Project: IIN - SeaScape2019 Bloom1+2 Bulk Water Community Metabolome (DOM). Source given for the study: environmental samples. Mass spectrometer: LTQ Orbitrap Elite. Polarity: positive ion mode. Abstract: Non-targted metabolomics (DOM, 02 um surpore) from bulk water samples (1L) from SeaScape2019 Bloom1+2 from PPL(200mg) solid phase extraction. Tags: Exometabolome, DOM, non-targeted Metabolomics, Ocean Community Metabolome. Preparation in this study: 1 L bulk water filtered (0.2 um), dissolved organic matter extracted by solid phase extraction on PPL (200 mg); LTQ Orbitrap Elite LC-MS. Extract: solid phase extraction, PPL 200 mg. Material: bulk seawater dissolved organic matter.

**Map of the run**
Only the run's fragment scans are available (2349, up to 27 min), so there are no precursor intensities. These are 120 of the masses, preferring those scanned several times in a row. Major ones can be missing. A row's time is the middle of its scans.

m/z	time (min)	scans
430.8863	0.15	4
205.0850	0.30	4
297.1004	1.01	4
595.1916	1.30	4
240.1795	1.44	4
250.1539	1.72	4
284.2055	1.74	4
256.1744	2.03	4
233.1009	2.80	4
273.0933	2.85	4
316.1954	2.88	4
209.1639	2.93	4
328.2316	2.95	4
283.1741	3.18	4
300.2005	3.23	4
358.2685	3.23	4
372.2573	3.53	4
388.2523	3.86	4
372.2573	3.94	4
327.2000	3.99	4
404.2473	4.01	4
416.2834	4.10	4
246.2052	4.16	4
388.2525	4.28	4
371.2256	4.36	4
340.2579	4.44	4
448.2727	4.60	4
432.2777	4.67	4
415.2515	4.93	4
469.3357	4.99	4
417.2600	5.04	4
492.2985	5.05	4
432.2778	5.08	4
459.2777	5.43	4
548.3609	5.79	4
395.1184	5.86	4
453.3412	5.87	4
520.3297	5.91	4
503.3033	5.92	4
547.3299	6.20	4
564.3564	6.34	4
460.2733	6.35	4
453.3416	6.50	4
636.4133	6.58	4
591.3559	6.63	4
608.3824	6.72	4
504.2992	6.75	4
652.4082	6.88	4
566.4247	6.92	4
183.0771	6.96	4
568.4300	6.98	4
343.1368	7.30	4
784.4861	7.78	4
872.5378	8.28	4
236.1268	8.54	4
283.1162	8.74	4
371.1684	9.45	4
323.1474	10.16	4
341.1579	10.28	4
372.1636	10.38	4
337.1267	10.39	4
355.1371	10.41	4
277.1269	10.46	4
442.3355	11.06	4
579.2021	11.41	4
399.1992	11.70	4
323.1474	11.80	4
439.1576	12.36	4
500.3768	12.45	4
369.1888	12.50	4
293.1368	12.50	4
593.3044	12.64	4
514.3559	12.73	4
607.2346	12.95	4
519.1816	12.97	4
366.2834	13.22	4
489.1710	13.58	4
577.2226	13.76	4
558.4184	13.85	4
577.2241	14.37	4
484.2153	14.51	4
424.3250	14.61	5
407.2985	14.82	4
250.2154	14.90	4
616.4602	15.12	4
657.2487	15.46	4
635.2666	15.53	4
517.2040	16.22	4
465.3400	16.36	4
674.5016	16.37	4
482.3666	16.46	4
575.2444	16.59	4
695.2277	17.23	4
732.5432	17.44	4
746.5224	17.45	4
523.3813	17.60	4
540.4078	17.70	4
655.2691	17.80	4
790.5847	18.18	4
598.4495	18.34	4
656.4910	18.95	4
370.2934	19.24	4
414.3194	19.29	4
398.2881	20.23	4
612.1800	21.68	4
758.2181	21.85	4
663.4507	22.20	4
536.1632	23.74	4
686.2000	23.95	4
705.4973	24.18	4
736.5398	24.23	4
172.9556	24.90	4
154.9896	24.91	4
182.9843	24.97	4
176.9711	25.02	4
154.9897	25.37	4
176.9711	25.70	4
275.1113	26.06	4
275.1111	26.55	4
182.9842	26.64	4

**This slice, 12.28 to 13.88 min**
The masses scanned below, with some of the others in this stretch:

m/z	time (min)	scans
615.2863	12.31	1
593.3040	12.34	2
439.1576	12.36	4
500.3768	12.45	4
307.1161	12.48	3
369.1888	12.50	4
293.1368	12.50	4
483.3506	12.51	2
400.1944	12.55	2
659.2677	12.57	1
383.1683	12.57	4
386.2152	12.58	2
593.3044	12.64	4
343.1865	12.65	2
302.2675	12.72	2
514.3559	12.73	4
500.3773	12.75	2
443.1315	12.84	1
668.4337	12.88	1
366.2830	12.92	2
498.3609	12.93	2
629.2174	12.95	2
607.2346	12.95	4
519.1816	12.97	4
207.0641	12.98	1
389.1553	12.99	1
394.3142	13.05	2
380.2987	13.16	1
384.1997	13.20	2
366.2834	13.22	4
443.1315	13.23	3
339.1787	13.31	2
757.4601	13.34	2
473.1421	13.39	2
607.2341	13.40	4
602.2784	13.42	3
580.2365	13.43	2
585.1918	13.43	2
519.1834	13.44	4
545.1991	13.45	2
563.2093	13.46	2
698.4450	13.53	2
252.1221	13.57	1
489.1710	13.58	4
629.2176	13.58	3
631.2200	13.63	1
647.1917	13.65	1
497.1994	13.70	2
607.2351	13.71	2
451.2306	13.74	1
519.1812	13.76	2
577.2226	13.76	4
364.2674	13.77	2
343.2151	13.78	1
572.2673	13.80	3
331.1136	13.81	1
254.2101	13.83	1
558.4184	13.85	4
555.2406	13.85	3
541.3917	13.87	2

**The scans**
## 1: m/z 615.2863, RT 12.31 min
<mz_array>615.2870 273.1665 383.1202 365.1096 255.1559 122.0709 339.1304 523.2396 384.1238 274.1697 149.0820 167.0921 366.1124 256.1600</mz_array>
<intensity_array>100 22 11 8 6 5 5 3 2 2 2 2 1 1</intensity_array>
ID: Ion formula probably C30H44N2NaO10+.
Peak formulas, by exact mass: m/z 255.1559 C12H24NaO4+ | m/z 273.1665 C12H26NaO5+ | m/z 339.1304 C17H20N2NaO4+ | m/z 365.1096 C18H18N2NaO5+ | m/z 383.1202 C18H20N2NaO6+ | m/z 523.2396 C27H36N2NaO7+ | m/z 615.2870 precursor

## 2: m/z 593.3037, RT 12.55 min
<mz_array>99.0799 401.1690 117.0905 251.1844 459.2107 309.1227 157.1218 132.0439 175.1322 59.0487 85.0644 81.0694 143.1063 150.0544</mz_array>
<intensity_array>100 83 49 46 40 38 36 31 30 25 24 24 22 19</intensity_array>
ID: Ion C30H45N2O10+, likely [M+H]+ of C30H44N2O10; structure open.
Peak formulas, by exact mass: m/z 59.0487 C3H7O+ | m/z 81.0694 C6H9+ | m/z 85.0644 C5H9O+ | m/z 99.0799 C6H11O+ | m/z 117.0905 C6H13O2+ | m/z 132.0439 C8H6NO+ | m/z 143.1063 C8H15O2+ | m/z 150.0544 C8H8NO2+ | m/z 157.1218 C9H17O2+ | m/z 175.1322 C9H19O3+ | m/z 251.1844 C12H27O5+ | m/z 309.1227 C18H17N2O3+ | m/z 401.1690 C21H25N2O6+ | m/z 459.2107 C24H31N2O7+

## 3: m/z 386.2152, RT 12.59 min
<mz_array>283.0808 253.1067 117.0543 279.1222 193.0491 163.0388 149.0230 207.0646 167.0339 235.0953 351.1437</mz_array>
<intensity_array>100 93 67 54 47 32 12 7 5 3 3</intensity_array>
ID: Ion formula probably C19H32NO7+. This ion alone may not settle the call.
Peak formulas, by exact mass: m/z 117.0543 C5H9O3+ | m/z 149.0230 C8H5O3+ | m/z 163.0388 C9H7O3+ | m/z 167.0339 C8H7O4+ | m/z 193.0491 C10H9O4+ | m/z 207.0646 C11H11O4+ | m/z 253.1067 C13H17O5+

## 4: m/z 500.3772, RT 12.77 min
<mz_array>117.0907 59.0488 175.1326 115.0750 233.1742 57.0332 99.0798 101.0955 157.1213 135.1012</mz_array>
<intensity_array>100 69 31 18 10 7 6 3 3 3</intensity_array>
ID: Likely PPG (8), CC(O)COC(C)COC(C)COC(C)COC(C)COC(C)COC(C)COC(C)CO (C24H50O9, [M+NH4]+).
Chance of each structure for C24H50O9 [M+NH4]+: PPG (8), CC(O)COC(C)COC(C)COC(C)COC(C)COC(C)COC(C)COC(C)CO (72%) | CC(O)COC(C)COC(C)COC(C)COCC(C)OCC(C)OCC(C)OCC(C)O (6%) | other (22%)
Peak formulas, by exact mass: m/z 57.0332 C3H5O+ | m/z 59.0488 C3H7O+ | m/z 99.0798 C6H11O+ | m/z 115.0750 C6H11O2+ | m/z 117.0907 C6H13O2+ | m/z 175.1326 C9H19O3+ | m/z 233.1742 C12H25O4+

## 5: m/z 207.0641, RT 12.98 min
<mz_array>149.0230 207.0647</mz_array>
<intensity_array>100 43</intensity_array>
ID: The ion is C11H11O4+.
Peak formulas, by exact mass: m/z 149.0230 C8H5O3+ | m/z 207.0647 precursor

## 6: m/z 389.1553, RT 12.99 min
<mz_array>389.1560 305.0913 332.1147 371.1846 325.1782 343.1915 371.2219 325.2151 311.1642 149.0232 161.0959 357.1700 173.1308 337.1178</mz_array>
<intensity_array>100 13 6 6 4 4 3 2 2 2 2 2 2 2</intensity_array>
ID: Ion formula probably C19H26NaO7+.

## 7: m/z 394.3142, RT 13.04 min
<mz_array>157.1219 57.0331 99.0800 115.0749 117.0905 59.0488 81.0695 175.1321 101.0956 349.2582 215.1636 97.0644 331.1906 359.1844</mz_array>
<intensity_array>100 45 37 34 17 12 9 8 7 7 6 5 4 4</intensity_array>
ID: Ion C20H44NO6+, likely [M+NH4]+ of C20H40O6; structure open.
Chance of each structure for C20H40O6 [M+NH4]+: C=CCOCC(C)OCC(C)OCC(C)OCC(C)OCC(C)OCC (in silico) (8%) | C=CCOC(C)COC(C)COC(C)COC(C)COC(C)COCC (in silico) (4%) | other (88%)
Peak formulas, by exact mass: m/z 57.0331 C3H5O+ | m/z 59.0488 C3H7O+ | m/z 81.0695 C6H9+ | m/z 97.0644 C6H9O+ | m/z 99.0800 C6H11O+ | m/z 101.0956 C6H13O+ | m/z 115.0749 C6H11O2+ | m/z 117.0905 C6H13O2+ | m/z 157.1219 C9H17O2+ | m/z 175.1321 C9H19O3+ | m/z 215.1636 C12H23O3+ | m/z 349.2582 C18H37O6+

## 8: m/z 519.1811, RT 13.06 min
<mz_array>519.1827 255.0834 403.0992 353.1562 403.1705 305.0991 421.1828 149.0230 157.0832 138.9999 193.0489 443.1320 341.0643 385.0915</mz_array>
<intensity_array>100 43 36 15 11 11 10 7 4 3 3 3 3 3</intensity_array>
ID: Ion C24H32NaO11+, likely [M+Na]+ of C24H32O11; structure open.
Peak formulas, by exact mass: m/z 138.9999 C4H4NaO4+ | m/z 149.0230 C8H5O3+ | m/z 157.0832 C6H14NaO3+ | m/z 193.0489 C10H9O4+ | m/z 255.0834 C10H16NaO6+ | m/z 305.0991 C14H18NaO6+ | m/z 353.1562 C16H26NaO7+ | m/z 403.0992 C18H20NaO9+ | m/z 403.1705 C20H28NaO7+ | m/z 421.1828 C20H30NaO8+ | m/z 519.1827 precursor

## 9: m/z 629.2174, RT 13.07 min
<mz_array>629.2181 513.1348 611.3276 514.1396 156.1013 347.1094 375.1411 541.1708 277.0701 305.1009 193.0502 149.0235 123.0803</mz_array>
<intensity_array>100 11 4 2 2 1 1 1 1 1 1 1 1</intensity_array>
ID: Ion C30H38NaO13+, likely [M+Na]+ of C30H38O13; structure open.
Peak formulas, by exact mass: m/z 123.0803 C8H11O+ | m/z 149.0235 C8H5O3+ | m/z 277.0701 C14H13O6+ | m/z 305.1009 C16H17O6+ | m/z 347.1094 C16H20NaO7+ | m/z 375.1411 C18H24NaO7+ | m/z 513.1348 C24H26NaO11+ | m/z 629.2181 precursor

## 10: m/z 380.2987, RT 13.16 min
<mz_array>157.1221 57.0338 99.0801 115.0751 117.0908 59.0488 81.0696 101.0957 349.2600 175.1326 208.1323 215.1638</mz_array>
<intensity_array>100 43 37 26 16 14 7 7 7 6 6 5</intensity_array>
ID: Ion formula probably C19H42NO6+.
Chance of each structure for C19H38O6 [M+NH4]+: C=CCOCC(C)OCC(C)OCC(C)OCC(C)OCC(C)OC (in silico) (17%) | other (83%)
Peak formulas, by exact mass: m/z 57.0338 C3H5O+ | m/z 59.0488 C3H7O+ | m/z 81.0696 C6H9+ | m/z 99.0801 C6H11O+ | m/z 101.0957 C6H13O+ | m/z 115.0751 C6H11O2+ | m/z 117.0908 C6H13O2+ | m/z 157.1221 C9H17O2+ | m/z 175.1326 C9H19O3+ | m/z 208.1323 C12H18NO2+

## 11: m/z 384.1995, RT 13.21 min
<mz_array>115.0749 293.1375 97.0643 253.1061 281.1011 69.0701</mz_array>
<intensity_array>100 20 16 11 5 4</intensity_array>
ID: Ion C19H30NO7+, likely [M+NH4]+ of C19H26O7; structure open. Class: Benzene and substituted derivatives.
Peak formulas, by exact mass: m/z 97.0643 C6H9O+ | m/z 115.0749 C6H11O2+ | m/z 253.1061 C13H17O5+ | m/z 281.1011 C14H17O6+ | m/z 293.1375 C16H21O5+

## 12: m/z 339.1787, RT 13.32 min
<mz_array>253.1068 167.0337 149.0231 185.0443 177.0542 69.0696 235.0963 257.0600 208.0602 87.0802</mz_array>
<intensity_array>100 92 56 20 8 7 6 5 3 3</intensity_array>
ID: Ion C18H27O6+, likely [M+H]+ of C18H26O6; structure open.
Chance of each structure for C18H26O6 [M+H]+: bis(3-hydroxy-2,2-dimethylpropyl) benzene-1,4-dicarboxylate, CC(C)(CO)COC(=O)c1ccc(C(=O)OCC(C)(C)CO)cc1 (29%) | bis(5-hydroxypentyl) benzene-1,4-dicarboxylate, O=C(OCCCCCO)c1ccc(C(=O)OCCCCCO)cc1 (19%) | other (52%)
Peak formulas, by exact mass: m/z 69.0696 C5H9+ | m/z 149.0231 C8H5O3+ | m/z 167.0337 C8H7O4+ | m/z 177.0542 C10H9O3+ | m/z 185.0443 C8H9O5+ | m/z 235.0963 C13H15O4+ | m/z 253.1068 C13H17O5+

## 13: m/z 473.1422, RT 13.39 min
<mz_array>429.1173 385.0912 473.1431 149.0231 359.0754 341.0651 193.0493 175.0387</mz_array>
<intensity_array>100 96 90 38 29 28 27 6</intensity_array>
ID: The ion is C24H25O10+.
Peak formulas, by exact mass: m/z 149.0231 C8H5O3+ | m/z 175.0387 C10H7O3+ | m/z 193.0493 C10H9O4+ | m/z 341.0651 C18H13O7+ | m/z 359.0754 C18H15O8+ | m/z 385.0912 C20H17O8+ | m/z 429.1173 C22H21O9+ | m/z 473.1431 precursor

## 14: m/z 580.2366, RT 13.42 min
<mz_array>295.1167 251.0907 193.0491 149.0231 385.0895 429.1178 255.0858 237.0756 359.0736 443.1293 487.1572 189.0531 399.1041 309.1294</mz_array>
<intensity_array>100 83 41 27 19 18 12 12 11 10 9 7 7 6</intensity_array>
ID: Ion C28H38NO12+, likely [M+NH4]+ of C28H34O12; structure open.
Peak formulas, by exact mass: m/z 149.0231 C8H5O3+ | m/z 189.0531 C11H9O3+ | m/z 193.0491 C10H9O4+ | m/z 237.0756 C12H13O5+ | m/z 251.0907 C13H15O5+ | m/z 255.0858 C12H15O6+ | m/z 295.1167 C15H19O6+ | m/z 487.1572 C25H27O10+

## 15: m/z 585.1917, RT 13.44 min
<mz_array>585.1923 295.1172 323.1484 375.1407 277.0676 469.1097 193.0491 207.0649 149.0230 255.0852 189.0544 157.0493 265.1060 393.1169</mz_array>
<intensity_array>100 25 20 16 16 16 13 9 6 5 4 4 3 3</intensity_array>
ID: Appears at about the same time as scan 14, and the two masses fit one molecule, C28H34O12, as [M+NH4]+ there and [M+Na]+ here. That would make the ion C28H34NaO12+.
Peak formulas, by exact mass: m/z 149.0230 C8H5O3+ | m/z 157.0493 C7H9O4+ | m/z 189.0544 C11H9O3+ | m/z 193.0491 C10H9O4+ | m/z 207.0649 C11H11O4+ | m/z 255.0852 C12H15O6+ | m/z 265.1060 C14H17O5+ | m/z 277.0676 C12H14NaO6+ | m/z 295.1172 C15H19O6+ | m/z 323.1484 C17H23O6+ | m/z 375.1407 C18H24NaO7+ | m/z 393.1169 C19H21O9+ | m/z 469.1097 C22H22NaO10+ | m/z 585.1923 precursor

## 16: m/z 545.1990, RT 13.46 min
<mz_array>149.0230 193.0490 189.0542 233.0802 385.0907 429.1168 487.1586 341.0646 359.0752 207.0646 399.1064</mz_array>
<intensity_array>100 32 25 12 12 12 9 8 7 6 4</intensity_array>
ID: Appears at about the same time as scan 14, and the two masses fit one molecule, C28H34O12, as [M+NH4]+ there and [M+H-H2O]+ here. So this ion is probably C28H33O11+.
Peak formulas, by exact mass: m/z 149.0230 C8H5O3+ | m/z 189.0542 C11H9O3+ | m/z 193.0490 C10H9O4+ | m/z 207.0646 C11H11O4+ | m/z 233.0802 C13H13O4+ | m/z 341.0646 C18H13O7+ | m/z 359.0752 C18H15O8+ | m/z 385.0907 C20H17O8+ | m/z 429.1168 C22H21O9+ | m/z 487.1586 C25H27O10+

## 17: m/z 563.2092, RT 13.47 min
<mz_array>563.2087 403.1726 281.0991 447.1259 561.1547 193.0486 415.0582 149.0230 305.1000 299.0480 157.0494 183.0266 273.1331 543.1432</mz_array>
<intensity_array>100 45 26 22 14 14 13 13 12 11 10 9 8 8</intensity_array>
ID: Ion formula probably C28H35O12+. This ion alone may not settle the call.
Peak formulas, by exact mass: m/z 149.0230 C8H5O3+ | m/z 157.0494 C7H9O4+ | m/z 193.0486 C10H9O4+ | m/z 273.1331 C13H21O6+ | m/z 305.1000 C16H17O6+ | m/z 403.1726 C22H27O7+ | m/z 447.1259 C22H23O10+ | m/z 563.2087 precursor

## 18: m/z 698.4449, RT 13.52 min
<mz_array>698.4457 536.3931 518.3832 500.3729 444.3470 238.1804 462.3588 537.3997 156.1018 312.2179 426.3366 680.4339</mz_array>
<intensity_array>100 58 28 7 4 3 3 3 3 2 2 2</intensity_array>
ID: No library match. No confident formula. Mass differences fit C6H10O5 to 536.3931, C6H12O6 to 518.3832.

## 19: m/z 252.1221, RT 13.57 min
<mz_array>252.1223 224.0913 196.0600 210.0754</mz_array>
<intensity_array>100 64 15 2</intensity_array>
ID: Likely CCOC(=O)c1cc(C(=O)OCC)c(C)nc1C (C13H17NO4, [M+H]+). Class: Pyridines and derivatives.
Chance of each structure for C13H17NO4 [M+H]+: CCOC(=O)c1cc(C(=O)OCC)c(C)nc1C (72%) | diethyl 2-ethylpyridine-3,5-dicarboxylate, CCOC(=O)c1cnc(CC)c(C(=O)OCC)c1 (8%) | other (20%)
Peak formulas, by exact mass: m/z 196.0600 C9H10NO4+ | m/z 224.0913 C11H14NO4+ | m/z 252.1223 precursor

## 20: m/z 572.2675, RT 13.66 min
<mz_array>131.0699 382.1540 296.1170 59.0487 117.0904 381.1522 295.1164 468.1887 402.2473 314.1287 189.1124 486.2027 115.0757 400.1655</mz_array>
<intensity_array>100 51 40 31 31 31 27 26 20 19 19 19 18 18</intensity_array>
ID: Ion formula probably C27H42NO12+. A better scan would help confirm this.
Peak formulas, by exact mass: m/z 59.0487 C3H7O+ | m/z 115.0757 C6H11O2+ | m/z 117.0904 C6H13O2+ | m/z 131.0699 C6H11O3+ | m/z 189.1124 C9H17O4+ | m/z 295.1164 C15H19O6+ | m/z 314.1287 C22H18O2+• | m/z 381.1522 C19H25O8+ | m/z 402.2473 C20H36NO7+

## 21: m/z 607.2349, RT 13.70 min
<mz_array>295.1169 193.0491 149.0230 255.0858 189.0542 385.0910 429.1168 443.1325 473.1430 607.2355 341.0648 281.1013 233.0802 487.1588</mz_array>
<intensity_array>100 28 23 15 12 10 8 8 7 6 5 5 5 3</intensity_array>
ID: Ion formula probably C28H40NaO13+. A better scan would help confirm this.
Peak formulas, by exact mass: m/z 149.0230 C8H5O3+ | m/z 189.0542 C11H9O3+ | m/z 193.0491 C10H9O4+ | m/z 233.0802 C13H13O4+ | m/z 255.0858 C12H15O6+ | m/z 281.1013 C14H17O6+ | m/z 295.1169 C15H19O6+ | m/z 607.2355 precursor

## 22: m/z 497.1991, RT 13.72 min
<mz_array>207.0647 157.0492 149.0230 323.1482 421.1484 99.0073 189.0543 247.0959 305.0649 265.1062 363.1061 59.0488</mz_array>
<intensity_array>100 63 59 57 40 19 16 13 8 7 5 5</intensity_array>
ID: The ion is C24H33O11+.
Peak formulas, by exact mass: m/z 59.0488 C3H7O+ | m/z 99.0073 C4H3O3+ | m/z 149.0230 C8H5O3+ | m/z 157.0492 C7H9O4+ | m/z 189.0543 C11H9O3+ | m/z 207.0647 C11H11O4+ | m/z 247.0959 C14H15O4+ | m/z 265.1062 C14H17O5+ | m/z 305.0649 C15H13O7+ | m/z 323.1482 C17H23O6+ | m/z 363.1061 C18H19O8+ | m/z 421.1484 C21H25O9+

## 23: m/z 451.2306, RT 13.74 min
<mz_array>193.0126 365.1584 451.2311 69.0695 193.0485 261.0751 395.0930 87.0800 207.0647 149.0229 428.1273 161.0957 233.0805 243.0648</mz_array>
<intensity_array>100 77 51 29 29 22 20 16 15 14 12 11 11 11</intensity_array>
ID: Ion formula probably C24H35O8+.
Peak formulas, by exact mass: m/z 69.0695 C5H9+ | m/z 87.0800 C5H11O+ | m/z 149.0229 C8H5O3+ | m/z 161.0957 C11H13O+ | m/z 193.0126 C9H5O5+ | m/z 193.0485 C10H9O4+ | m/z 207.0647 C11H11O4+ | m/z 233.0805 C13H13O4+ | m/z 243.0648 C14H11O4+ | m/z 261.0751 C14H13O5+ | m/z 365.1584 C19H25O7+ | m/z 451.2311 precursor

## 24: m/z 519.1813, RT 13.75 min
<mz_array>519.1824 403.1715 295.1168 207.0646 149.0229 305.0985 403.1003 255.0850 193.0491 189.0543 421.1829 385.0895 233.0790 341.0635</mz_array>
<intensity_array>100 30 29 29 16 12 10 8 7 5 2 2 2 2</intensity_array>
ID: Ion C24H32NaO11+, likely [M+Na]+ of C24H32O11; structure open. A better scan would help confirm this.
Peak formulas, by exact mass: m/z 149.0229 C8H5O3+ | m/z 189.0543 C11H9O3+ | m/z 193.0491 C10H9O4+ | m/z 207.0646 C11H11O4+ | m/z 255.0850 C12H15O6+ | m/z 295.1168 C15H19O6+ | m/z 305.0985 C14H18NaO6+ | m/z 385.0895 C18H18NaO8+ | m/z 403.1715 C20H28NaO7+ | m/z 421.1829 C20H30NaO8+ | m/z 519.1824 precursor

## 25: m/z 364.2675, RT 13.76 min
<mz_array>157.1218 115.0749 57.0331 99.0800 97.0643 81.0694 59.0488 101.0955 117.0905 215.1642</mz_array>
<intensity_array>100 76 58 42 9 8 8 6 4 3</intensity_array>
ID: Ion C18H38NO6+, likely [M+NH4]+ of C18H34O6; structure open.
Peak formulas, by exact mass: m/z 57.0331 C3H5O+ | m/z 59.0488 C3H7O+ | m/z 81.0694 C6H9+ | m/z 97.0643 C6H9O+ | m/z 99.0800 C6H11O+ | m/z 101.0955 C6H13O+ | m/z 115.0749 C6H11O2+ | m/z 157.1218 C9H17O2+

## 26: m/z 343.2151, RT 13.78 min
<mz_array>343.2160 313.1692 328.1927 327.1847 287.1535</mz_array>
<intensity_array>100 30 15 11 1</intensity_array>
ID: The ion is C24H27N2+.
Peak formulas, by exact mass: m/z 313.1692 C22H21N2+ | m/z 327.1847 C23H23N2+ | m/z 328.1927 C23H24N2+• | m/z 343.2160 precursor

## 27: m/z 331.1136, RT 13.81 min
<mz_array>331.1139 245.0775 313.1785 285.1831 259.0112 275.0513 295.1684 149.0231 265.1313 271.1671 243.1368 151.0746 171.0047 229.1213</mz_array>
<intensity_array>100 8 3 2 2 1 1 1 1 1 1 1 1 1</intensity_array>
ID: Ion C16H20NaO6+, likely [M+Na]+ of C16H20O6; structure open.
Peak formulas, by exact mass: m/z 149.0231 C8H5O3+ | m/z 151.0746 C9H11O2+ | m/z 229.1213 C15H17O2+ | m/z 245.0775 C12H14NaO4+ | m/z 275.0513 C12H12NaO6+ | m/z 331.1139 precursor

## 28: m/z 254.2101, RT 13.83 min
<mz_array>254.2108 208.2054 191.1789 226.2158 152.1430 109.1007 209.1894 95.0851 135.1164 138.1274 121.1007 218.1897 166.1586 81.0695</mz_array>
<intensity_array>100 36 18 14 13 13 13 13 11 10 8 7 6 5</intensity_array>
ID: The ion is C15H28NO2+.
Peak formulas, by exact mass: m/z 81.0695 C6H9+ | m/z 95.0851 C7H11+ | m/z 109.1007 C8H13+ | m/z 121.1007 C9H13+ | m/z 135.1164 C10H15+ | m/z 138.1274 C9H16N+ | m/z 152.1430 C10H18N+ | m/z 166.1586 C11H20N+ | m/z 191.1789 C14H23+ | m/z 208.2054 C14H26N+ | m/z 209.1894 C14H25O+ | m/z 218.1897 C15H24N+ | m/z 226.2158 C14H28NO+ | m/z 254.2108 precursor

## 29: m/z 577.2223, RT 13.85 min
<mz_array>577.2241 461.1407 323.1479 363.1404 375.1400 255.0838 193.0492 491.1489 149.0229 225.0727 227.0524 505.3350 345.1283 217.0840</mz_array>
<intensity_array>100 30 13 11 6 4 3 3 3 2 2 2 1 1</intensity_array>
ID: Ion C27H38NaO12+, likely [M+Na]+ of C27H38O12; structure open.
Peak formulas, by exact mass: m/z 149.0229 C8H5O3+ | m/z 193.0492 C10H9O4+ | m/z 225.0727 C9H14NaO5+ | m/z 227.0524 C8H12NaO6+ | m/z 255.0838 C10H16NaO6+ | m/z 323.1479 C17H23O6+ | m/z 363.1404 C17H24NaO7+ | m/z 375.1400 C18H24NaO7+ | m/z 461.1407 C21H26NaO10+ | m/z 577.2241 precursor

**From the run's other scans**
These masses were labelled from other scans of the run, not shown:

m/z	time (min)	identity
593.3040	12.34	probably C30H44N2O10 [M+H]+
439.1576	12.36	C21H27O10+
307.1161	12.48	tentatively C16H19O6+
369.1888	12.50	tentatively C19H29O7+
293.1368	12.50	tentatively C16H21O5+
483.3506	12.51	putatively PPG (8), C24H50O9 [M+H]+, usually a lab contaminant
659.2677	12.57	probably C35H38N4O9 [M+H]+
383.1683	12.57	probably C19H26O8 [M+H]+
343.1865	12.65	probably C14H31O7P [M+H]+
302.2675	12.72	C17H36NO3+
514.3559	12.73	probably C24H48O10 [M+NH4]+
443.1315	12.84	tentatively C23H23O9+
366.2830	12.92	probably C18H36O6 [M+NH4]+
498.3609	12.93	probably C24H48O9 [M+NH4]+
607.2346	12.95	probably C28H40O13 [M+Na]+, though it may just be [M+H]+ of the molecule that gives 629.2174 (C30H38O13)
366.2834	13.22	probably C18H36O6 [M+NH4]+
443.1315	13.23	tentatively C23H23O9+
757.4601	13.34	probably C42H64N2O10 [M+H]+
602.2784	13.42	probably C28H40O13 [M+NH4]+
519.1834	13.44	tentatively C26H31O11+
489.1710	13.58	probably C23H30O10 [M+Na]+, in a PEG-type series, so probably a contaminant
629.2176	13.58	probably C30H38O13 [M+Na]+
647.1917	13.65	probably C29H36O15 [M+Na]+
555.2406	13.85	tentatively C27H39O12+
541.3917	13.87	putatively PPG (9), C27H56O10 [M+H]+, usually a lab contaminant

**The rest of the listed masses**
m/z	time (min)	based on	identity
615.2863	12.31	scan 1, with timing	probably [M+Na]+ of the molecule that gives 593.3040 (C30H44N2O10)
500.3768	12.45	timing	probably [M+NH4]+ of the molecule that gives 483.3506 (putatively PPG (8)), usually a lab contaminant
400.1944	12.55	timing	probably [M+NH4]+ of the molecule that gives 383.1683 (C19H26O8)
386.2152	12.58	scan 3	tentatively C19H32NO7+
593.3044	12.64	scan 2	probably C30H44N2O10 [M+H]+
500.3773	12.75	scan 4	likely PPG (8), C24H50O9 [M+NH4]+, usually a lab contaminant
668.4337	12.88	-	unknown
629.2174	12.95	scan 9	probably C30H38O13 [M+Na]+
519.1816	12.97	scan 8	probably C24H32O11 [M+Na]+
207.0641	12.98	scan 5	C11H11O4+
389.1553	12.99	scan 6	tentatively C19H26NaO7+
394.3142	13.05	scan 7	probably C20H40O6 [M+NH4]+
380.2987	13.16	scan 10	tentatively C19H42NO6+
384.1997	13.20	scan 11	probably C19H26O7 [M+NH4]+
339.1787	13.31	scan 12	probably C18H26O6 [M+H]+
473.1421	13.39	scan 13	C24H25O10+
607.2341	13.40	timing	probably [M+Na]+ of the molecule that gives 602.2784 (C28H40O13)
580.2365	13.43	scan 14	probably C28H34O12 [M+NH4]+
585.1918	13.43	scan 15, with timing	probably [M+Na]+ of the molecule that gives 580.2365 (C28H34O12)
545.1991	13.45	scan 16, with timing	probably [M+H-H2O]+ of the molecule that gives 580.2365 (C28H34O12)
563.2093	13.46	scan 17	tentatively C28H35O12+
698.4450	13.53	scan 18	unknown
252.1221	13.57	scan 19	likely CCOC(=O)c1cc(C(=O)OCC)c(C)nc1C, C13H17NO4 [M+H]+
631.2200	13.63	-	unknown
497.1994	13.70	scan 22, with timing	probably [M+H]+ of the molecule that gives 519.1812 (C24H32O11)
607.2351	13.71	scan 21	tentatively C28H40NaO13+
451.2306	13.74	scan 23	tentatively C24H35O8+
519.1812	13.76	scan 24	probably C24H32O11 [M+Na]+
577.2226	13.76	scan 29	probably C27H38O12 [M+Na]+, in a PEG-type series, so probably a contaminant
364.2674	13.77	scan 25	probably C18H34O6 [M+NH4]+
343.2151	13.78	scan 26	C24H27N2+
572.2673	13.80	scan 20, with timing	probably [M+NH4]+ of the molecule that gives 577.2226 (C27H38O12), in a PEG-type series, so probably a contaminant
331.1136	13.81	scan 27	probably C16H20O6 [M+Na]+
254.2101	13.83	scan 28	C15H28NO2+
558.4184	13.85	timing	probably [M+NH4]+ of the molecule that gives 541.3917 (putatively PPG (9)), usually a lab contaminant

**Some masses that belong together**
- At 12.34 min, 2 masses probably come from one molecule, C30H44N2O10: 593.3040 [M+H]+ and 615.2863 [M+Na]+.
- At 12.51 min, 2 masses probably come from one molecule, putatively PPG (8) (C24H50O9), usually a lab contaminant: 483.3506 [M+H]+ and 500.3768 [M+NH4]+.
- At 12.57 min, 2 masses probably come from one molecule, C19H26O8: 383.1683 [M+H]+ and 400.1944 [M+NH4]+.
- At 13.42 min, 2 masses probably come from one molecule, C28H40O13: 602.2784 [M+NH4]+ and 607.2341 [M+Na]+.
- At 13.43 min, 3 masses probably come from one molecule, C28H34O12: 580.2365 [M+NH4]+, 585.1918 [M+Na]+ and 545.1991 [M+H-H2O]+.
- At 13.76 min, 2 masses probably come from one molecule, C24H32O11: 519.1812 [M+Na]+ and 497.1994 [M+H]+.
- At 13.76 min, 2 masses probably come from one molecule, C27H38O12, in a PEG-type series, so probably a contaminant: 577.2226 [M+Na]+ and 572.2673 [M+NH4]+.
- At 13.87 min, 2 masses probably come from one molecule, putatively PPG (9) (C27H56O10), usually a lab contaminant: 541.3917 [M+H]+ and 558.4184 [M+NH4]+.